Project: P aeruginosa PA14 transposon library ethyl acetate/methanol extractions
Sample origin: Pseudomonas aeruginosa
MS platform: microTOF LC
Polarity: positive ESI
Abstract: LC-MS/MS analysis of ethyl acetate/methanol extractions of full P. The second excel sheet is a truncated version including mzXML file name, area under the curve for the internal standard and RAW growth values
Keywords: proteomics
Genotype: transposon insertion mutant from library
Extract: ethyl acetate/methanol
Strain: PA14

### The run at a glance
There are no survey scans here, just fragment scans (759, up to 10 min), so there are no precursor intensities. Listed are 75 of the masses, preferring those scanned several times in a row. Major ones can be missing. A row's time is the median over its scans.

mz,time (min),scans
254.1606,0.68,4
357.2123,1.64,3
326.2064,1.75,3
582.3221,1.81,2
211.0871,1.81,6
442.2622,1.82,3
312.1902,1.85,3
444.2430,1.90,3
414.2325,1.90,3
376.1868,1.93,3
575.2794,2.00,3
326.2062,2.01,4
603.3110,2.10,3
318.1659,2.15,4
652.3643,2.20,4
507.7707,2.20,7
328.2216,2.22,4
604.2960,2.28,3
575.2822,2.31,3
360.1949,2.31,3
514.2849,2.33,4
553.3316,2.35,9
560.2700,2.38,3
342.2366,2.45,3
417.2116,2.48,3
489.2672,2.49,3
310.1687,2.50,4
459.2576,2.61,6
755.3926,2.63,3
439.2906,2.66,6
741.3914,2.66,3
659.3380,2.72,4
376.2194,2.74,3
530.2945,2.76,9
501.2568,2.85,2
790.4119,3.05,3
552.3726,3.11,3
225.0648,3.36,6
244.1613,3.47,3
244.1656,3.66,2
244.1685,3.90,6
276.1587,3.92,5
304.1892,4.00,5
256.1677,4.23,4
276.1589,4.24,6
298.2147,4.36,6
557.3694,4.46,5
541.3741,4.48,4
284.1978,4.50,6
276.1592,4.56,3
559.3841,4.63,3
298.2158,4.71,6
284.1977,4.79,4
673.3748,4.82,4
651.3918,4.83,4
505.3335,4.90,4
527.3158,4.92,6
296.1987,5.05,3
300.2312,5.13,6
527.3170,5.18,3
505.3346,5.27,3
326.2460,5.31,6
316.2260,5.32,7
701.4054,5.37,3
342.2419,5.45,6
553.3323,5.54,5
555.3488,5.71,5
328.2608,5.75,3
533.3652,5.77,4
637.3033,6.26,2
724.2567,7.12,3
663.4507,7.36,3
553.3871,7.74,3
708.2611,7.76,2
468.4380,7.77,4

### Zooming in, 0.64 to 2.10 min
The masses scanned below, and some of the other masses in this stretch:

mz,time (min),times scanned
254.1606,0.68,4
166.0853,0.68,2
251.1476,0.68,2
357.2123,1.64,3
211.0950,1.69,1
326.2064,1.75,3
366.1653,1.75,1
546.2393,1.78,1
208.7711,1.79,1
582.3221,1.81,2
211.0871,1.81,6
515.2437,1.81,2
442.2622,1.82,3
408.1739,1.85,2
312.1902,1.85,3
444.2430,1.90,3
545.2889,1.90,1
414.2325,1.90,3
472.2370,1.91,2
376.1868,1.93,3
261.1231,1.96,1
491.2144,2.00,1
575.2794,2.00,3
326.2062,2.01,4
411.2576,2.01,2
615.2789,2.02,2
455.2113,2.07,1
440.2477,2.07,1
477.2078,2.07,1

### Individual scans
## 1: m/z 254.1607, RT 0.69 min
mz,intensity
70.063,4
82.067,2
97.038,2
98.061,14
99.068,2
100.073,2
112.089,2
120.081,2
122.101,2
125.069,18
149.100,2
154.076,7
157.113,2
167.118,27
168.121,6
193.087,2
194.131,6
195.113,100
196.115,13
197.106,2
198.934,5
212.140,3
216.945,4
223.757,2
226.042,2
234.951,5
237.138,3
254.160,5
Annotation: Tentatively Verpacamide A, NC(N)=NCCCC1NC(=O)C2CCCN2C1=O or a related isomer (C11H19N5O2, [M+H]+). (p = 0.66).
Annotated peaks: 70.063 C4H8N+ (loss of C7H12N4O2); 98.061 C5H8NO+ (loss of C6H12N4O); 167.118 C9H15N2O+ (loss of C2H5N3O); 194.131 C10H16N3O+ (loss of CH4N2O); 195.113 C10H15N2O2+ (loss of CH5N3); 254.160 C11H20N5O2+ (precursor)

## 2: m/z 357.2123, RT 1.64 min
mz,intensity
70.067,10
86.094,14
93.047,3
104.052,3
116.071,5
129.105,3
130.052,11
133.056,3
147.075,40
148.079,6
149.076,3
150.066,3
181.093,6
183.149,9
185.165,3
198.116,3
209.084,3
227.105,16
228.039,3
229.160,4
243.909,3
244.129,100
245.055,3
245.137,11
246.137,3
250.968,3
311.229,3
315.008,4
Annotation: Tentatively Ile-Pro-Gln, CCC(C)C(N)C(=O)N1CCCC1C(=O)NC(CCC(N)=O)C(=O)O or a related isomer (C16H28N4O5, [M+H]+). (p = 0.52).
Chance of each structure for C16H28N4O5 [M+H]+: Ile-Pro-Gln, CCC(C)C(N)C(=O)N1CCCC1C(=O)NC(CCC(N)=O)C(=O)O, p=38%; Leu-Pro-Gln, CC(C)CC(N)C(=O)N1CCCC1C(=O)NC(CCC(N)=O)C(=O)O, p=20%; other, p=42%
Annotated peaks: 116.071 C5H10NO2+; 147.075 C5H11N2O3+; 181.093 C4H13N4O4+ (loss of C12H16O); 183.149 C10H19N2O+ (loss of C6H10N2O4); 244.129 C10H18N3O4+ (loss of C6H11NO)

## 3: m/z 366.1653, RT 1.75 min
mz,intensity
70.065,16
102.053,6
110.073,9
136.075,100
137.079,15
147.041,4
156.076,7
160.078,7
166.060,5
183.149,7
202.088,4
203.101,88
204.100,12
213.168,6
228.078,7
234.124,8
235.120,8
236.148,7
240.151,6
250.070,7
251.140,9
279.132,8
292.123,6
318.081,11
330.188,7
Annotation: Likely formula C17H23N3O6 ([M+H]+, ion C17H24N3O6+). (p = 0.82).
Annotated peaks: 70.065 C4H8N+; 102.053 C4H8NO2+; 136.075 C8H10NO+; 147.041 C4H7N2O4+; 156.076 C6H10N3O2+; 166.060 C7H8N3O2+; 183.149 C10H19N2O+ (loss of C7H5NO5); 202.088 C12H12NO2+ (loss of C5H12N2O4); 203.101 C8H15N2O4+ (loss of C9H9NO2); 234.124 C12H16N3O2+ (loss of C5H8O4); 240.151 C15H18N3+ (loss of C2H6O6); 250.070 C12H12NO5+ (loss of C5H12N2O); 251.140 C13H19N2O3+ (loss of C4H5NO3); 279.132 C14H19N2O4+ (loss of C3H5NO2)

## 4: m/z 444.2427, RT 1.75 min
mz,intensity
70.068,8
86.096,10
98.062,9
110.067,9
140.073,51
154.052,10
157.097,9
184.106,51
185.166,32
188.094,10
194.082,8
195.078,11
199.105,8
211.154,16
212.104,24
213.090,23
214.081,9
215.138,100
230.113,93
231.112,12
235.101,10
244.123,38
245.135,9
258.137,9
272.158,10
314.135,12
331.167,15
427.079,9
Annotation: Likely formula C19H33N5O7 ([M+H]+, ion C19H34N5O7+). (p = 0.88).
Chance of each structure for C19H33N5O7 [M+H]+: CC(C)C(NC(=O)C1CCCN1C(=O)C(NC(=O)C(N)CCC(N)=O)C(C)O)C(=O)O (in silico), p=16%; other, p=84%
Annotated peaks: 86.096 C5H12N+; 154.052 C7H8NO3+; 157.097 C7H13N2O2+; 185.166 C10H21N2O+; 194.082 C10H12NO3+; 195.078 C9H11N2O3+; 199.105 C4H15N4O5+; 211.154 C10H19N4O+; 212.104 C9H14N3O3+; 213.090 C14H13O2+; 214.081 C8H12N3O4+; 215.138 C10H19N2O3+; 230.113 C9H16N3O4+; 231.112 C13H15N2O2+; 244.123 C5H18N5O6+; 331.167 C18H23N2O4+

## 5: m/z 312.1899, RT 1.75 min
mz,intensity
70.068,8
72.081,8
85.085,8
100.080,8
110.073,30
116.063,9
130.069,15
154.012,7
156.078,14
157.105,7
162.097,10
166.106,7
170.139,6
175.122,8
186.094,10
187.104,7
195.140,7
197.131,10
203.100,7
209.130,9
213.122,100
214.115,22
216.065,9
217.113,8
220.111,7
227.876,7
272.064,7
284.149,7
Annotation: Tentatively Val-pro-pro, CC(C)C(N)C(=O)N1CCCC1C(=O)N1CCCC1C(=O)O or a related isomer (C15H25N3O4, [M+H]+). A better scan would help confirm this. (p = 0.67).
Chance of each structure for C15H25N3O4 [M+H]+: Val-pro-pro, CC(C)C(N)C(=O)N1CCCC1C(=O)N1CCCC1C(=O)O, p=42%; CCCC(N)C(=O)N1CCCC1C(=O)N1CCCC1C(=O)O (in silico), p=3%; other, p=55%
Annotated peaks: 72.081 C4H10N+; 154.012 C6H4NO4+ (loss of C9H22N2); 166.106 C6H16NO4+ (loss of C9H10N2); 175.122 C11H15N2+ (loss of C4H11NO4); 195.140 C12H19O2+ (loss of C3H7N3O2); 197.131 C10H17N2O2+ (loss of C5H9NO2); 209.130 C11H17N2O2+ (loss of C4H9NO2); 213.122 C10H17N2O3+ (loss of C5H9NO)

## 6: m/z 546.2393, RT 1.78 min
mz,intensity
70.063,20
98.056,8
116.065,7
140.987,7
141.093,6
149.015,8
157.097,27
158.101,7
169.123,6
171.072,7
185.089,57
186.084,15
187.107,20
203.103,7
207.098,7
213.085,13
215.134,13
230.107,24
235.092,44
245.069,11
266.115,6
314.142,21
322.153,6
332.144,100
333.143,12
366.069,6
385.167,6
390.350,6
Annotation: Likely formula C22H35N5O11 ([M+H]+, ion C22H36N5O11+). A better scan would help confirm this. (p = 0.90).
Chance of each structure for C22H35N5O11 [M+H]+: CC(C)C(NC(=O)C(N)CC(=O)O)C(=O)N1CCCC1C(=O)NC(CO)C(=O)NC(CCC(=O)O)C(=O)O (in silico), p=19%; other, p=81%
Annotated peaks: 70.063 C4H8N+; 157.097 C7H13N2O2+; 169.123 C10H17O2+; 187.107 C8H15N2O3+; 203.103 C8H15N2O4+; 207.098 C7H15N2O5+; 235.092 C8H15N2O6+; 314.142 C11H24NO9+; 385.167 C15H29O11+ (loss of C7H7N5)

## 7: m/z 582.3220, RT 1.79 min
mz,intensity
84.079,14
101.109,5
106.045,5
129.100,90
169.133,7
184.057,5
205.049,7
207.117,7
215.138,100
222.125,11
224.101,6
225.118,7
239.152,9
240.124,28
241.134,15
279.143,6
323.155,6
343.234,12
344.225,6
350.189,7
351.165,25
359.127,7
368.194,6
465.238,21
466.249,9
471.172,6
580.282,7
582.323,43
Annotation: Likely formula C26H43N7O8 ([M+H]+, ion C26H44N7O8+). A better scan would help confirm this. (p = 0.92).
Annotated peaks: 84.079 C5H10N+; 101.109 C5H13N2+; 169.133 C9H17N2O+; 207.117 C16H15+; 215.138 C10H19N2O3+; 225.118 C6H17N4O5+; 241.134 C15H17N2O+; 323.155 C11H23N4O7+; 359.127 C12H19N6O7+; 368.194 C16H26N5O5+; 465.238 C22H33N4O7+ (loss of C4H11N3O); 582.323 C26H44N7O8+ (precursor)

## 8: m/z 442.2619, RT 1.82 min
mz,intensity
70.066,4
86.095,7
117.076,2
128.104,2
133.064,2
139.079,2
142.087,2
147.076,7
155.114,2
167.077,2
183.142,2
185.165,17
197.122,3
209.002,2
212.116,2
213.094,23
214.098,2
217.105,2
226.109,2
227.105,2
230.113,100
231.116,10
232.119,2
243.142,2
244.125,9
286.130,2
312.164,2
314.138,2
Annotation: Likely formula C20H35N5O6 ([M+H]+, ion C20H36N5O6+). (p = 0.76).
Chance of each structure for C20H35N5O6 [M+H]+: CCC(C)C(N)C(=O)NC(C(=O)N1CCCC1C(=O)NC(CC(N)=O)C(=O)O)C(C)C (in silico), p=10%; CC(C)CC(N)C(=O)NC(C(=O)N1CCCC1C(=O)NC(CC(N)=O)C(=O)O)C(C)C (in silico), p=5%; other, p=85%
Annotated peaks: 70.066 C4H8N+; 86.095 C5H12N+; 147.076 C5H11N2O3+; 185.165 C10H21N2O+; 230.113 C9H16N3O4+; 244.125 C5H18N5O6+ (loss of C15H18)

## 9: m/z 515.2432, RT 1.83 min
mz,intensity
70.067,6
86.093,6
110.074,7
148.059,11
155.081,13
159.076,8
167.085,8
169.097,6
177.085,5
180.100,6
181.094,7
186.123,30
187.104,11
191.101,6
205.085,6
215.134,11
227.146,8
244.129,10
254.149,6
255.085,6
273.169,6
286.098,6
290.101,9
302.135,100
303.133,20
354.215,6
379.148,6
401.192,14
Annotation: Likely formula C21H34N6O9 ([M+H]+, ion C21H35N6O9+). A better scan would help confirm this. (p = 0.78).
Chance of each structure for C21H34N6O9 [M+H]+: CC(C)C(NC(=O)C(N)CC(N)=O)C(=O)N1CCCC1C(=O)NCC(=O)NC(CCC(=O)O)C(=O)O (in silico), p=15%; other, p=85%
Annotated peaks: 155.081 C7H11N2O2+; 159.076 C6H11N2O3+; 167.085 C13H11+; 169.097 C8H13N2O2+; 181.094 C4H13N4O4+; 186.123 C8H16N3O2+; 244.129 C10H18N3O4+; 254.149 C12H20N3O3+; 286.098 C6H16N5O8+

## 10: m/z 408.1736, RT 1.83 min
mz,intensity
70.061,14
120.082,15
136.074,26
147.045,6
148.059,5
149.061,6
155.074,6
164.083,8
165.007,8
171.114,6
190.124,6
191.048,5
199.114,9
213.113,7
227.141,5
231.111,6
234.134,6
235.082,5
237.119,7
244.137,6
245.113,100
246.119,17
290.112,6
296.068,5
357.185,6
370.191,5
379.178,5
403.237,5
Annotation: Likely formula C19H25N3O7 ([M+H]+, ion C19H26N3O7+). A better scan would help confirm this. (p = 0.73).
Chance of each structure for C19H25N3O7 [M+H]+: Tyr-Pro-Glu, NC(Cc1ccc(O)cc1)C(=O)N1CCCC1C(=O)NC(CCC(=O)O)C(=O)O, p=15%; COC(=O)CC(NC(=O)C1CCCN1C(=O)C(N)Cc1ccc(O)cc1)C(=O)O (in silico), p=3%; other, p=82%
Annotated peaks: 120.082 C8H10N+; 147.045 C9H7O2+; 148.059 C5H10NO4+; 149.061 C9H9O2+; 171.114 C8H15N2O2+; 190.124 C12H16NO+; 199.114 C14H15O+; 213.113 C11H17O4+ (loss of C8H9N3O3); 231.111 C13H15N2O2+ (loss of C6H11NO5); 234.134 C10H20NO5+ (loss of C9H6N2O2); 235.082 C9H15O7+ (loss of C10H11N3); 245.113 C10H17N2O5+ (loss of C9H9NO2); 290.112 C14H16N3O4+ (loss of C5H10O3)

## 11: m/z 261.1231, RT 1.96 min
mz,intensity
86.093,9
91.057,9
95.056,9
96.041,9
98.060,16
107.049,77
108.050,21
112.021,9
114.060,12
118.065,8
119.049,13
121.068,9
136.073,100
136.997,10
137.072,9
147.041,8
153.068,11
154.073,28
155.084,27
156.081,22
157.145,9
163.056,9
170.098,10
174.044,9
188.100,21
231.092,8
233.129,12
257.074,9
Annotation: The ion is C14H17N2O3+. (p = 0.99). Class: Carboxylic acids and derivatives.
Annotated peaks: 98.060 C5H8NO+ (loss of C9H9NO2); 107.049 C7H7O+ (loss of C7H10N2O2); 118.065 C8H8N+ (loss of C6H9NO3); 119.049 C8H7O+ (loss of C6H10N2O2); 137.072 C7H9N2O+ (loss of C7H8O2); 155.084 C12H11+ (loss of C2H6N2O3); 156.081 C11H10N+ (loss of C3H7NO3); 170.098 C12H12N+ (loss of C2H5NO3); 233.129 C13H17N2O2+ (loss of CO)

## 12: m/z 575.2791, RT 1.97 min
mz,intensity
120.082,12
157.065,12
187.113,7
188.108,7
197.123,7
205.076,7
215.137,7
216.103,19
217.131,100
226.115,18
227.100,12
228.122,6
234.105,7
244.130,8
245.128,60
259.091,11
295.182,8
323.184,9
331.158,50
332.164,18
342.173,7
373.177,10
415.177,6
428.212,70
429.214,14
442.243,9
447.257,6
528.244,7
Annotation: Likely NC(=O)CCC(NC(=O)C1CCCN1C(=O)C1CCCN1C(=O)C(N)Cc1ccccc1)C(=O)NC(CO)C(=O)O or a close isomer (C27H38N6O8, [M+H]+). (p = 0.71). Class: Polypeptides.
Annotated peaks: 120.082 C8H10N+; 157.065 C11H9O+; 187.113 C13H15O+; 188.108 C12H14NO+; 197.123 C5H17N4O4+; 205.076 C14H9N2+; 216.103 C13H14NO2+; 226.115 C5H16N5O5+; 234.105 C15H12N3+; 244.130 C10H18N3O4+; 245.128 C14H17N2O2+; 295.182 C19H23N2O+; 528.244 C26H34N5O7+ (loss of CH5NO)

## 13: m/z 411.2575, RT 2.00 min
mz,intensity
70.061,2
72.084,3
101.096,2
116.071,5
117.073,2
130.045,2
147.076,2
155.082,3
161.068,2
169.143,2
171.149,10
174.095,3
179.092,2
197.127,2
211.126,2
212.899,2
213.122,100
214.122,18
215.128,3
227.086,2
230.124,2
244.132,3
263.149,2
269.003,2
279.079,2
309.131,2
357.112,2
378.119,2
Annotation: Tentatively CC(C)C(N)C(=O)NC(C(=O)N1CCCC1C(=O)N1CCCC1C(=O)O)C(C)C or a related isomer (C20H34N4O5, [M+H]+). A better scan would help confirm this. (p = 0.55).
Annotated peaks: 116.071 C5H10NO2+; 171.149 C9H19N2O+; 213.122 C10H17N2O3+ (loss of C10H18N2O2); 214.122 C14H16NO+

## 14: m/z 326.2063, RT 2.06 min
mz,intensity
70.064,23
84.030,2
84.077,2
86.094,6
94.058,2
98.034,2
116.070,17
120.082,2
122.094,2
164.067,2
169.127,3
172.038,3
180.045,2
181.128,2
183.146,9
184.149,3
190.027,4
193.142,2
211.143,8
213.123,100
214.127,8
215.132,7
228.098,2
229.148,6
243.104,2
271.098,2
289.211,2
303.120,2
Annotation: Tentatively Ile-Pro-Pro, CCC(C)C(N)C(=O)N1CCCC1C(=O)N1CCCC1C(=O)O or a related isomer (C16H27N3O4, [M+H]+). (p = 0.51). Class: Polypeptides.
Chance of each structure for C16H27N3O4 [M+H]+: Ile-Pro-Pro, CCC(C)C(N)C(=O)N1CCCC1C(=O)N1CCCC1C(=O)O, p=37%; Leu-Pro-Pro, CC(C)CC(N)C(=O)N1CCCC1C(=O)N1CCCC1C(=O)O, p=30%; other, p=33%
Annotated peaks: 70.064 C4H8N+; 116.070 C5H10NO2+; 211.143 C11H19N2O2+ (loss of C5H9NO2); 213.123 C10H17N2O3+ (loss of C6H11NO)

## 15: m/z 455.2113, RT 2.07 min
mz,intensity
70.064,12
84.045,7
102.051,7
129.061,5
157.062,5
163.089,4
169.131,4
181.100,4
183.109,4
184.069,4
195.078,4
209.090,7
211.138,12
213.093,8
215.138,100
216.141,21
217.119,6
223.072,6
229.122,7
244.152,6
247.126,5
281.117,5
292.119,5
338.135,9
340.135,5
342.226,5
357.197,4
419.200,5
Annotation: Likely formula C20H30N4O8 ([M+H]+, ion C20H31N4O8+). A better scan would help confirm this. (p = 0.78).
Chance of each structure for C20H30N4O8 [M+H]+: CC(C)C(NC(=O)C1CCCN1C(=O)C(CCC(=O)O)NC(=O)C1CCC(=O)N1)C(=O)O (in silico), p=13%; other, p=87%
Annotated peaks: 70.064 C4H8N+; 84.045 C4H6NO+; 157.062 C6H9N2O3+; 181.100 C14H13+; 211.138 C6H19N4O4+; 213.093 C14H13O2+; 215.138 C10H19N2O3+; 217.119 C9H17N2O4+; 223.072 C10H11N2O4+; 229.122 C15H17O2+; 244.152 C12H22NO4+; 247.126 C17H15N2+; 281.117 C18H17O3+; 292.119 C15H18NO5+ (loss of C5H13N3O3); 338.135 C15H20N3O6+ (loss of C5H11NO2)

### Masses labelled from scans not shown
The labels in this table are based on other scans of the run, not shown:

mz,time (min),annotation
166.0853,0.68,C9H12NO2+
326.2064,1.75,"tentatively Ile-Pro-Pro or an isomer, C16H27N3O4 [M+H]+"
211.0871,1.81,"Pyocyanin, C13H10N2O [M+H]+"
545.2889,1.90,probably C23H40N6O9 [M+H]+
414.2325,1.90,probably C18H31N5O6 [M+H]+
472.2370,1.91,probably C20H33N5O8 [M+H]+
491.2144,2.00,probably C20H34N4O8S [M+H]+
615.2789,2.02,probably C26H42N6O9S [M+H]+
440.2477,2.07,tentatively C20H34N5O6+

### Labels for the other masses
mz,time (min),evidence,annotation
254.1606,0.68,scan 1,"tentatively Verpacamide A or an isomer, C11H19N5O2 [M+H]+"
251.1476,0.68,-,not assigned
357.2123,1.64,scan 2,"tentatively Ile-Pro-Gln or an isomer, C16H28N4O5 [M+H]+"
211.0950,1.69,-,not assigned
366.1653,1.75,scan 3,probably C17H23N3O6 [M+H]+
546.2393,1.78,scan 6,probably C22H35N5O11 [M+H]+
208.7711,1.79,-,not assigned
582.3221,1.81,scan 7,probably C26H43N7O8 [M+H]+
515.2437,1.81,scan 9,probably C21H34N6O9 [M+H]+
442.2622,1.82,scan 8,probably C20H35N5O6 [M+H]+
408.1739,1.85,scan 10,probably C19H25N3O7 [M+H]+
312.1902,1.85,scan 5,"tentatively Val-pro-pro or an isomer, C15H25N3O4 [M+H]+"
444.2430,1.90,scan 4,probably C19H33N5O7 [M+H]+
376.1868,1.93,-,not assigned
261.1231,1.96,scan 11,C14H17N2O3+
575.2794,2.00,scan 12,"likely NC(=O)CCC(NC(=O)C1CCCN1C(=O)C1CCCN1C(=O)C(N)Cc1ccccc1)C(=O)NC(CO)C(=O)O or an isomer, C27H38N6O8 [M+H]+"
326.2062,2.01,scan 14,"tentatively Ile-Pro-Pro or an isomer, C16H27N3O4 [M+H]+"
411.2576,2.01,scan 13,"tentatively CC(C)C(N)C(=O)NC(C(=O)N1CCCC1C(=O)N1CCCC1C(=O)O)C(C)C or an isomer, C20H34N4O5 [M+H]+"
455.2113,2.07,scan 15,probably C20H30N4O8 [M+H]+
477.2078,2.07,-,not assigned